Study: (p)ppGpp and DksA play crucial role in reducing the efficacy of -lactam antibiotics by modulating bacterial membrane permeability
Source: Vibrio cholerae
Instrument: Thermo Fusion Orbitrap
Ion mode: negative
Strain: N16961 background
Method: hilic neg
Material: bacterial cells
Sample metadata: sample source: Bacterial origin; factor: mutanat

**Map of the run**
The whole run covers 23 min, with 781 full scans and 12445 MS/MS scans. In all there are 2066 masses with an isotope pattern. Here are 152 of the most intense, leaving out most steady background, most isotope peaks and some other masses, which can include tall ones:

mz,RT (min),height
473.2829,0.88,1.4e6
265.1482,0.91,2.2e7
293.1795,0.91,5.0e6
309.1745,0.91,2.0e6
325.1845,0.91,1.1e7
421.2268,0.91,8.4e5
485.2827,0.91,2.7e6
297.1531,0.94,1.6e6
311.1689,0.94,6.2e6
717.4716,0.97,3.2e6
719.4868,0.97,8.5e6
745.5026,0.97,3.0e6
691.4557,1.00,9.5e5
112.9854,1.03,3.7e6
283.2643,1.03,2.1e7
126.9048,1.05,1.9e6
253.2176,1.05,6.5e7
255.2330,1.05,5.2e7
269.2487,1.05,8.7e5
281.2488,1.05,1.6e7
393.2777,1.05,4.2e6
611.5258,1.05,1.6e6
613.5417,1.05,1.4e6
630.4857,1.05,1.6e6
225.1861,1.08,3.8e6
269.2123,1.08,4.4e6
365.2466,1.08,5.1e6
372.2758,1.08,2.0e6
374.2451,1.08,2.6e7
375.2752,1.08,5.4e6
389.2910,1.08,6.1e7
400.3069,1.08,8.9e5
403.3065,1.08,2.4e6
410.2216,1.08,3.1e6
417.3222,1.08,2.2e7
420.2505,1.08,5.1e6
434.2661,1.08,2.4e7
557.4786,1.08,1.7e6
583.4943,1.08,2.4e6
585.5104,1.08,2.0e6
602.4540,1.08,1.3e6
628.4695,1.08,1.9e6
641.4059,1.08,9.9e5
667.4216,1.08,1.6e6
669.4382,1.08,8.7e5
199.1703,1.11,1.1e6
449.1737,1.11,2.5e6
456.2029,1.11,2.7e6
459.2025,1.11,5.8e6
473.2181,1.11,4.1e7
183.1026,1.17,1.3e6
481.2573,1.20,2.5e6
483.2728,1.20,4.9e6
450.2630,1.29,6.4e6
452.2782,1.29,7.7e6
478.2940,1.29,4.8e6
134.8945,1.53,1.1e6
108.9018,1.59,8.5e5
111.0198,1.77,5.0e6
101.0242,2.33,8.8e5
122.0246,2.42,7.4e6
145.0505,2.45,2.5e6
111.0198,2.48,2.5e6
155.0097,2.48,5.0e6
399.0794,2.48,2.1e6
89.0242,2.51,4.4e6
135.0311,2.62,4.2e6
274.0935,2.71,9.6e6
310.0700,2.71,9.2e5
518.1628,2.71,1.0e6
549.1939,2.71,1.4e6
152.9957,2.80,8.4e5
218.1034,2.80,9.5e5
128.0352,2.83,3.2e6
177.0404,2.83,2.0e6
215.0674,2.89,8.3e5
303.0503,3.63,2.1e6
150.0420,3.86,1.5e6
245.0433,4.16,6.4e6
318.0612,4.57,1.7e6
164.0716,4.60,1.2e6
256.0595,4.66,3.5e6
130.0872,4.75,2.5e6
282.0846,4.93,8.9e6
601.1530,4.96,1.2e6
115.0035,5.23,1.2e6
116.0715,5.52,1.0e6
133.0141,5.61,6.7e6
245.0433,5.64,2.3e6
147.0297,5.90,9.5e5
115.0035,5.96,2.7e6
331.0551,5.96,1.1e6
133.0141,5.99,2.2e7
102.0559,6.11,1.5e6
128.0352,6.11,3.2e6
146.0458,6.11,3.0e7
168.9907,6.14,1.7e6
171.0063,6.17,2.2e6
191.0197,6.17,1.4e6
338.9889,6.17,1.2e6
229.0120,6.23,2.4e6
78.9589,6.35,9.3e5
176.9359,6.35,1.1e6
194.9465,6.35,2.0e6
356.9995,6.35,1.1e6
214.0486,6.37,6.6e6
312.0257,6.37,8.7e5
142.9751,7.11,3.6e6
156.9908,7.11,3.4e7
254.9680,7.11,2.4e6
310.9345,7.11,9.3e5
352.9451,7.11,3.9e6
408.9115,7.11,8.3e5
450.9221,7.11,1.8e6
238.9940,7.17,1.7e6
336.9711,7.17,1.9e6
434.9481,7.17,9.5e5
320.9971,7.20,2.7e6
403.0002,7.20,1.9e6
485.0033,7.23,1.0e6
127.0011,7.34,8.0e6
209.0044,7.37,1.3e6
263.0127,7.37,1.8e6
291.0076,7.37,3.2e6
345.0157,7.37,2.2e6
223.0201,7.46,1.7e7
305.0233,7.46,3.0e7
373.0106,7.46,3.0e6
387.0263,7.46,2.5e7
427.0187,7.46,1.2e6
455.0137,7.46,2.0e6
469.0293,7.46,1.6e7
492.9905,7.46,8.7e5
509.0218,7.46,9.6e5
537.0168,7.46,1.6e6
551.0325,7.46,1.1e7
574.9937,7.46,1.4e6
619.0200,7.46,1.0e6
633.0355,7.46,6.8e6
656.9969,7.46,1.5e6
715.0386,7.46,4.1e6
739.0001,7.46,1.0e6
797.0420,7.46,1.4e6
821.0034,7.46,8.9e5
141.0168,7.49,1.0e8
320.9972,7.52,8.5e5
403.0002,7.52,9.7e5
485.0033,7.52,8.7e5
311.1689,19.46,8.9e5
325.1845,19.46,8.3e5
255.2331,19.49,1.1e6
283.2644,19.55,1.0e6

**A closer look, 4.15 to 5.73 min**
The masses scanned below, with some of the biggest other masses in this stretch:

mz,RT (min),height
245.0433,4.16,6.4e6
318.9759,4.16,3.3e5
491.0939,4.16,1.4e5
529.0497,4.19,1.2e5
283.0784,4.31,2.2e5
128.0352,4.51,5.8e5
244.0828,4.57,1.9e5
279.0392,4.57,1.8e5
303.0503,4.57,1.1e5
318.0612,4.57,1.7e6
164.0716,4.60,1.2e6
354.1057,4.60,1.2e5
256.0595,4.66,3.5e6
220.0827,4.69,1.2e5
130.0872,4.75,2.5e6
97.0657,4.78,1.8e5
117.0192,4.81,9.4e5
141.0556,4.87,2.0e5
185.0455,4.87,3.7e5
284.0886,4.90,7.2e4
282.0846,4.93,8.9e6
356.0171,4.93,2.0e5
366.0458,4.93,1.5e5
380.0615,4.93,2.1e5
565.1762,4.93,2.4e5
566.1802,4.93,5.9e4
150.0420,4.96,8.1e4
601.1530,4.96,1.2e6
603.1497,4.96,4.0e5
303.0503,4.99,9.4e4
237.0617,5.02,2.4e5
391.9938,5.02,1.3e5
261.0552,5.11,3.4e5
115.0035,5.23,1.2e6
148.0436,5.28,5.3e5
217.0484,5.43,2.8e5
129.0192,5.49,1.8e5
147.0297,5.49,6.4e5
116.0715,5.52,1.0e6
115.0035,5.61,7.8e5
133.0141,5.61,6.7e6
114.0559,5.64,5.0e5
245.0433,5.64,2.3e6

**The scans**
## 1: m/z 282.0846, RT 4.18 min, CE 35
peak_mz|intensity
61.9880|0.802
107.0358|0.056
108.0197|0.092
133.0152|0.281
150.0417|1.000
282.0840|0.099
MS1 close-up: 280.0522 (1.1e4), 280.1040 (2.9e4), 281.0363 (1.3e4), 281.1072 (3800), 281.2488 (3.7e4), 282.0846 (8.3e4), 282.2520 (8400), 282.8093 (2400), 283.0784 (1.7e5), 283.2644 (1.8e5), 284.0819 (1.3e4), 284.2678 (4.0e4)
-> Ion formula C10H12N5O5-; adduct and structure open.
Assigned peaks:
- 107.0358 = C4H3N4-
- 108.0197 = C4H2N3O-
- 150.0417 = C5H4N5O-
- 282.0840 = C10H12N5O5- precursor

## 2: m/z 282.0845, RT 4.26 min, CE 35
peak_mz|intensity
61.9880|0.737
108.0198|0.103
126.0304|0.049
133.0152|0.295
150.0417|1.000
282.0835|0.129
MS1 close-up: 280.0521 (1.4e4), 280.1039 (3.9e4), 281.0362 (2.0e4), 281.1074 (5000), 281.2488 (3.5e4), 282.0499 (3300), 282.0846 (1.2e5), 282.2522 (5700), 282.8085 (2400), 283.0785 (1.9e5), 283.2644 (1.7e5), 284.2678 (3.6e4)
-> Ion formula C10H12N5O5-; adduct and structure open.
Assigned peaks:
- 108.0198 = C4H2N3O-
- 126.0304 = C4H4N3O2-
- 150.0417 = C5H4N5O-
- 282.0835 = C10H12N5O5- precursor

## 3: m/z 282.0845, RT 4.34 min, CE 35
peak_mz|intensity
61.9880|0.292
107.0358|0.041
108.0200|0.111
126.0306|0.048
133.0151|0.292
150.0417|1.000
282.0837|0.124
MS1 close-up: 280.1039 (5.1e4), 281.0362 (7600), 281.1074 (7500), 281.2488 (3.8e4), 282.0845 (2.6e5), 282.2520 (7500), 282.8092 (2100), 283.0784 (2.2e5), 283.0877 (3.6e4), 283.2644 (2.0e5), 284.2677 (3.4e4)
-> Guanosine, C10H13N5O5, [M-H]-, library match (level 2). SMILES Nc1nc(=O)c2ncn(C3OC(CO)C(O)C3O)c2[nH]1. (Nucleosides, nucleotides, and analogues / Purine nucleosides).
Assigned peaks:
- 107.0358 = C4H3N4-
- 108.0200 = C4H2N3O-
- 126.0306 = C4H4N3O2-
- 150.0417 = C5H4N5O-
- 282.0837 = C10H12N5O5- precursor

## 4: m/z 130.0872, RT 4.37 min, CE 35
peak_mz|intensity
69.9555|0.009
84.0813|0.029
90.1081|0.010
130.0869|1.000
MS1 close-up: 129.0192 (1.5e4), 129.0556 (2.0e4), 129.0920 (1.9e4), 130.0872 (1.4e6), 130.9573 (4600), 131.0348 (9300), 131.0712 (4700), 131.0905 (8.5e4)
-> Ion formula C6H12NO2-; adduct and structure open. Likely class: Carboxylic acids and derivatives.
Assigned peaks:
- 84.0813 = C5H10N-
- 130.0869 = C6H12NO2- precursor

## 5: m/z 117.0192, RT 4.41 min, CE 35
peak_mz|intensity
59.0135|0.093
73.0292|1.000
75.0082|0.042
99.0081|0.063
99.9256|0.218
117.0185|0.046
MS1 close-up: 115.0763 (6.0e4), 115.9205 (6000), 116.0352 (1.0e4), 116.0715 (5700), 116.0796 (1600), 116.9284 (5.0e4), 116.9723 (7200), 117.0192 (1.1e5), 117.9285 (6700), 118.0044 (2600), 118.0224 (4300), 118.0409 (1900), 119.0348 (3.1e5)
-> Ion formula C4H5O4-; adduct and structure open.
Assigned peaks:
- 59.0135 = C2H3O2-
- 73.0292 = C3H5O2-
- 75.0082 = C2H3O3-
- 99.0081 = C4H3O3-
- 117.0185 = C4H5O4- precursor

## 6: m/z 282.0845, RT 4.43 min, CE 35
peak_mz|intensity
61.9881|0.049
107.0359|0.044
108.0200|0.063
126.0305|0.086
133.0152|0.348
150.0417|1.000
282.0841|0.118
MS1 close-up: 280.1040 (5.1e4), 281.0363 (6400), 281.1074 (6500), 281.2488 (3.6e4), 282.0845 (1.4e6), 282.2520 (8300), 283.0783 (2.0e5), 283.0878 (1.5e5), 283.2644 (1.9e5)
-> Neutral formula C10H13N5O5 ([M-H]-); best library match Guanosine, SMILES Nc1nc(=O)c2ncn(C3OC(CO)C(O)C3O)c2[nH]1.
Assigned peaks:
- 107.0359 = C4H3N4-
- 108.0200 = C4H2N3O-
- 126.0305 = C4H4N3O2-
- 150.0417 = C5H4N5O-
- 282.0841 = C10H12N5O5- precursor

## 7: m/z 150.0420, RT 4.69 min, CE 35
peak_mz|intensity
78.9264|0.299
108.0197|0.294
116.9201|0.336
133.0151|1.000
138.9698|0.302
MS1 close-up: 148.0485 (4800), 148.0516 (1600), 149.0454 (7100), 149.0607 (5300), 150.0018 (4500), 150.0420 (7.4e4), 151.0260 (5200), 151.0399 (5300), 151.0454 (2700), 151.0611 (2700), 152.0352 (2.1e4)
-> This mass peaks at the same time as that of scan 3, which has this ion among its fragments, so it may be a piece formed before the scan. From this scan alone: Ion formula C5H4N5O-; adduct and structure open. Possibly formed in the source.
Assigned peaks:
- 108.0197 = C4H2N3O-

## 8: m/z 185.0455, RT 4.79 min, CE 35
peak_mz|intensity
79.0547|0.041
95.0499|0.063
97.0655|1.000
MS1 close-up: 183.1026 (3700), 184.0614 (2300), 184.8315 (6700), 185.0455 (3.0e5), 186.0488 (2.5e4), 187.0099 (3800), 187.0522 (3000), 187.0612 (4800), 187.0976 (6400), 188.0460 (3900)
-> Ion C8H9O5-, likely [M-H]- of C8H10O5; structure open.
Candidates for C8H10O5 [M-H]-, with the chance of each:
- 3-(2-hydroxy-4-methyl-5-oxo-2H-furan-3-yl)propanoic acid, CC1=C(CCC(=O)O)C(O)OC1=O (10%)
- other (90%)
Assigned peaks:
- 79.0547 = C6H7-
- 95.0499 = C6H7O-
- 97.0655 = C6H9O-

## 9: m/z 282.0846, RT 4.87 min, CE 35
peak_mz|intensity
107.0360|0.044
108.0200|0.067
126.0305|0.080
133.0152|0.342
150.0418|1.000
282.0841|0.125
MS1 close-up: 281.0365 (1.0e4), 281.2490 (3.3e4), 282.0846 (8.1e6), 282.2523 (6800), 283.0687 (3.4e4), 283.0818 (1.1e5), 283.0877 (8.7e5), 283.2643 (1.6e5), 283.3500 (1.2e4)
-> Guanosine, C10H13N5O5, [M-H]-, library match (level 2). SMILES OC1C(CO)OC(n2cnc3c(=O)nc(N)[nH]c32)C1O.
Assigned peaks:
- 107.0360 = C4H3N4-
- 108.0200 = C4H2N3O-
- 126.0305 = C4H4N3O2-
- 150.0418 = C5H4N5O-
- 282.0841 = C10H12N5O5- precursor

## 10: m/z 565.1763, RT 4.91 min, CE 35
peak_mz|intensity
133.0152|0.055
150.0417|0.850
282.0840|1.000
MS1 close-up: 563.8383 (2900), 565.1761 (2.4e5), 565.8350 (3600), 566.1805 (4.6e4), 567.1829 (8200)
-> This mass peaks at the same time as that of scan 3, and together they fit one molecule, C10H13N5O5, as [M-H]- there and [2M-H]- here. So this ion is probably C20H25N10O10-.
Assigned peaks:
- 150.0417 = C5H4N5O-

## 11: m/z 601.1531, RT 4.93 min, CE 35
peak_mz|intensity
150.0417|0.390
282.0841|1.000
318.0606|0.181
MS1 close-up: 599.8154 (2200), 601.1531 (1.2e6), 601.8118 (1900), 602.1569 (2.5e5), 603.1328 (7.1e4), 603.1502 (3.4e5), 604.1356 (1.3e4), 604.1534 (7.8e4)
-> Ion formula C20H26ClN10O10-; adduct and structure open. This ion alone may not settle the call.
Assigned peaks:
- 150.0417 = C5H4N5O-

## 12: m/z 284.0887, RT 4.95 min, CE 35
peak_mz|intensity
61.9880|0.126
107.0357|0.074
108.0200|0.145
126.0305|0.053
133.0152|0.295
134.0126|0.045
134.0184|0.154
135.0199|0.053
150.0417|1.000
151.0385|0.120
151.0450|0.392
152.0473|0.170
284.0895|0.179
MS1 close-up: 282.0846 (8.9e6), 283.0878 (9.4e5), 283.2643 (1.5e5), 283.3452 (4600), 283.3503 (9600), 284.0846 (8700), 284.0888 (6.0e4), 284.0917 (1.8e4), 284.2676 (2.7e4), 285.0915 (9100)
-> Not annotated. The spectrum may be mixed.

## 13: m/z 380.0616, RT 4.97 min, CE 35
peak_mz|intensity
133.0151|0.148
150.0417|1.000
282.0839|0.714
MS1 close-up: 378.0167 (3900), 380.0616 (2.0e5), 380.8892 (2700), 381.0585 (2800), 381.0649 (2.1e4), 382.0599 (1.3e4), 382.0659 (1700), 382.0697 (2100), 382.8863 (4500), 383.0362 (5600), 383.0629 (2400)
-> Level 4: C10H16N5O9P | [M-H]-.
Assigned peaks:
- 150.0417 = C5H4N5O-
- 282.0839 = C10H12N5O5-

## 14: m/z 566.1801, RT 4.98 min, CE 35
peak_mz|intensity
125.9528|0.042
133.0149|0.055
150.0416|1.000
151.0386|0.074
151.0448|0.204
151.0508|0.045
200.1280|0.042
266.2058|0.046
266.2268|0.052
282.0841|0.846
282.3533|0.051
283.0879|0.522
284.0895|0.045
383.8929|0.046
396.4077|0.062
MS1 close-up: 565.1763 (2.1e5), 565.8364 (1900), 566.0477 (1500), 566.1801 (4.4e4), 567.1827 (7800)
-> Ion formula C20H25N10O10-; adduct and structure open. What was isolated is the M+1 isotope of that ion.

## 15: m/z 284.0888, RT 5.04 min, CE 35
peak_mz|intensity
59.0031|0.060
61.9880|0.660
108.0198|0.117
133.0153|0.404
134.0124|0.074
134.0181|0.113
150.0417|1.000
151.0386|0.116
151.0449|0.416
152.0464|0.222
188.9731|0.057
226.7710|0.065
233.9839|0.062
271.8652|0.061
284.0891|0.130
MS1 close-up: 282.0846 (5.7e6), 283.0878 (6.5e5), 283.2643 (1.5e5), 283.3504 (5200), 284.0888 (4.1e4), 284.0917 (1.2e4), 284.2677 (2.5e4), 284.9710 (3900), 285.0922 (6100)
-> Unknown. The spectrum may be mixed.

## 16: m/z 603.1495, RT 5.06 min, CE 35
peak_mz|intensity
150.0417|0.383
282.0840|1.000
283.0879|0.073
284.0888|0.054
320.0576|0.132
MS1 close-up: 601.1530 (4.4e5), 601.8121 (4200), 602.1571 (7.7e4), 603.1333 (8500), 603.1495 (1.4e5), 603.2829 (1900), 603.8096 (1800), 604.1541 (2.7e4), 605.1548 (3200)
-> No annotation.

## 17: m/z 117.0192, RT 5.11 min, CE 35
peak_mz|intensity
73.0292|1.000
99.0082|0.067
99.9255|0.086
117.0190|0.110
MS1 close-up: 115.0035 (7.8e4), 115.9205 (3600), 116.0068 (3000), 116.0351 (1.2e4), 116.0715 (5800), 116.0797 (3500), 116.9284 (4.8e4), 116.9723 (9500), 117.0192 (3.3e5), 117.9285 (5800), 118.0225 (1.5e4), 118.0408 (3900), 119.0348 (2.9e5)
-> Likely Succinic acid, O=C(O)CCC(=O)O (C4H6O4, [M-H]-).
Candidates for C4H6O4 [M-H]-, with the chance of each:
- Succinic acid, O=C(O)CCC(=O)O (77%)
- other (23%)
Assigned peaks:
- 73.0292 = C3H5O2-
- 99.0082 = C4H3O3-
- 117.0190 = C4H5O4- precursor

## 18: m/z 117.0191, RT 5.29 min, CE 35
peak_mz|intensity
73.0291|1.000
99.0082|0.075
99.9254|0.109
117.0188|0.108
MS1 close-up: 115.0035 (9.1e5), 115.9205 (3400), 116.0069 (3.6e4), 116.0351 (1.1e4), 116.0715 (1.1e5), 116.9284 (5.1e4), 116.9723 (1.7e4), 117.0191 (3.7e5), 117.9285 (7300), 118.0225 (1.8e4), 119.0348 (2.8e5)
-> Ion formula C4H5O4-; adduct and structure open.
Assigned peaks:
- 73.0291 = C3H5O2-
- 99.0082 = C4H3O3-
- 117.0188 = C4H5O4- precursor

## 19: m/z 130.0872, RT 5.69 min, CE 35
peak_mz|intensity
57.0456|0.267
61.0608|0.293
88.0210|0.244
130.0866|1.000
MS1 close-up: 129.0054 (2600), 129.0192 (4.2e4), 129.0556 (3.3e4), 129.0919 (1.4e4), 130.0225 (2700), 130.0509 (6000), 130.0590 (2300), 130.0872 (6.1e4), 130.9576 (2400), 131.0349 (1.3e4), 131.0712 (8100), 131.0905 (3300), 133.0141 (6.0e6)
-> Ion formula probably C6H12NO2-.

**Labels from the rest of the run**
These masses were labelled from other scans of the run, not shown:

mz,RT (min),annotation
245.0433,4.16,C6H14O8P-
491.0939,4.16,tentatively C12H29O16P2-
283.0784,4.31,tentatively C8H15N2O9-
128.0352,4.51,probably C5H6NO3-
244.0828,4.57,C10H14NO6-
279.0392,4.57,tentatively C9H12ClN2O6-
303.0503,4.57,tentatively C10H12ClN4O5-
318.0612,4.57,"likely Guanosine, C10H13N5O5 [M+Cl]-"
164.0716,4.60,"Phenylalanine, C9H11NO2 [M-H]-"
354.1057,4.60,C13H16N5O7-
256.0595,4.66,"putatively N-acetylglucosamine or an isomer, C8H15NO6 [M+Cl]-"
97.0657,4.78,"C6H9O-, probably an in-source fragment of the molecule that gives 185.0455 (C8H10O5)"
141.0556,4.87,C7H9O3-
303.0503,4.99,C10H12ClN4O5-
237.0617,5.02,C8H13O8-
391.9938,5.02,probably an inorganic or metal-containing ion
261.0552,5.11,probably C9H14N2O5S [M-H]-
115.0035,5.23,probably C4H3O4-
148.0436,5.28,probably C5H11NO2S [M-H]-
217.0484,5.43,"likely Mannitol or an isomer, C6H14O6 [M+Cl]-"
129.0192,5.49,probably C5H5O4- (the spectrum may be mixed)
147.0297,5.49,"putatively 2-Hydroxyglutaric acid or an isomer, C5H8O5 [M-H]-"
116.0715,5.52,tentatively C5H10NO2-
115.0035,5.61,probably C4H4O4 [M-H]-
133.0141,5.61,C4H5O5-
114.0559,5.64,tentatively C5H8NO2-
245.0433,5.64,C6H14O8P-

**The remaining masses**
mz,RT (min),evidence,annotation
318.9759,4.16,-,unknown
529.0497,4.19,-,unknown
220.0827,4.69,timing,probably [M-H]- of the molecule that gives 256.0595 (putatively N-acetylglucosamine or an isomer)
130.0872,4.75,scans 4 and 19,C6H12NO2-
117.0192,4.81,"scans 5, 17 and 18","likely Succinic acid, C4H6O4 [M-H]-"
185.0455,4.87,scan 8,probably C8H10O5 [M-H]-
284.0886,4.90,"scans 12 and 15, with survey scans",probably an isotope peak of 282.0846
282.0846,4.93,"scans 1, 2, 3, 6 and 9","putatively Guanosine, C10H13N5O5 [M-H]-"
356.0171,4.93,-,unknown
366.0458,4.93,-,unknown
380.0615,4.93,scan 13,probably C10H16N5O9P [M-H]-
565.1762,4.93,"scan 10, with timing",probably [2M-H]- of the molecule that gives 282.0846 (putatively Guanosine)
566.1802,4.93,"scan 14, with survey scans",probably an isotope peak of 565.1762
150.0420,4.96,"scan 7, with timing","C5H4N5O-, probably an in-source fragment of the molecule that gives 282.0846 (putatively Guanosine)"
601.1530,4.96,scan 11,probably C20H26ClN10O10-
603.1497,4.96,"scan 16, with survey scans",probably an isotope peak of 601.1530

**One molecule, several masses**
- At 4.66 min, 2 masses probably come from one molecule, putatively N-acetylglucosamine or an isomer (C8H15NO6): 256.0595 [M+Cl]- and 220.0827 [M-H]-.
- At 4.87 min, 2 masses probably come from one molecule, C8H10O5: 185.0455 [M-H]- and 97.0657 fragment.
- At 4.93 min, 3 masses probably come from one molecule, putatively Guanosine (C10H13N5O5): 282.0846 [M-H]-, 565.1762 [2M-H]- and 150.0420 fragment.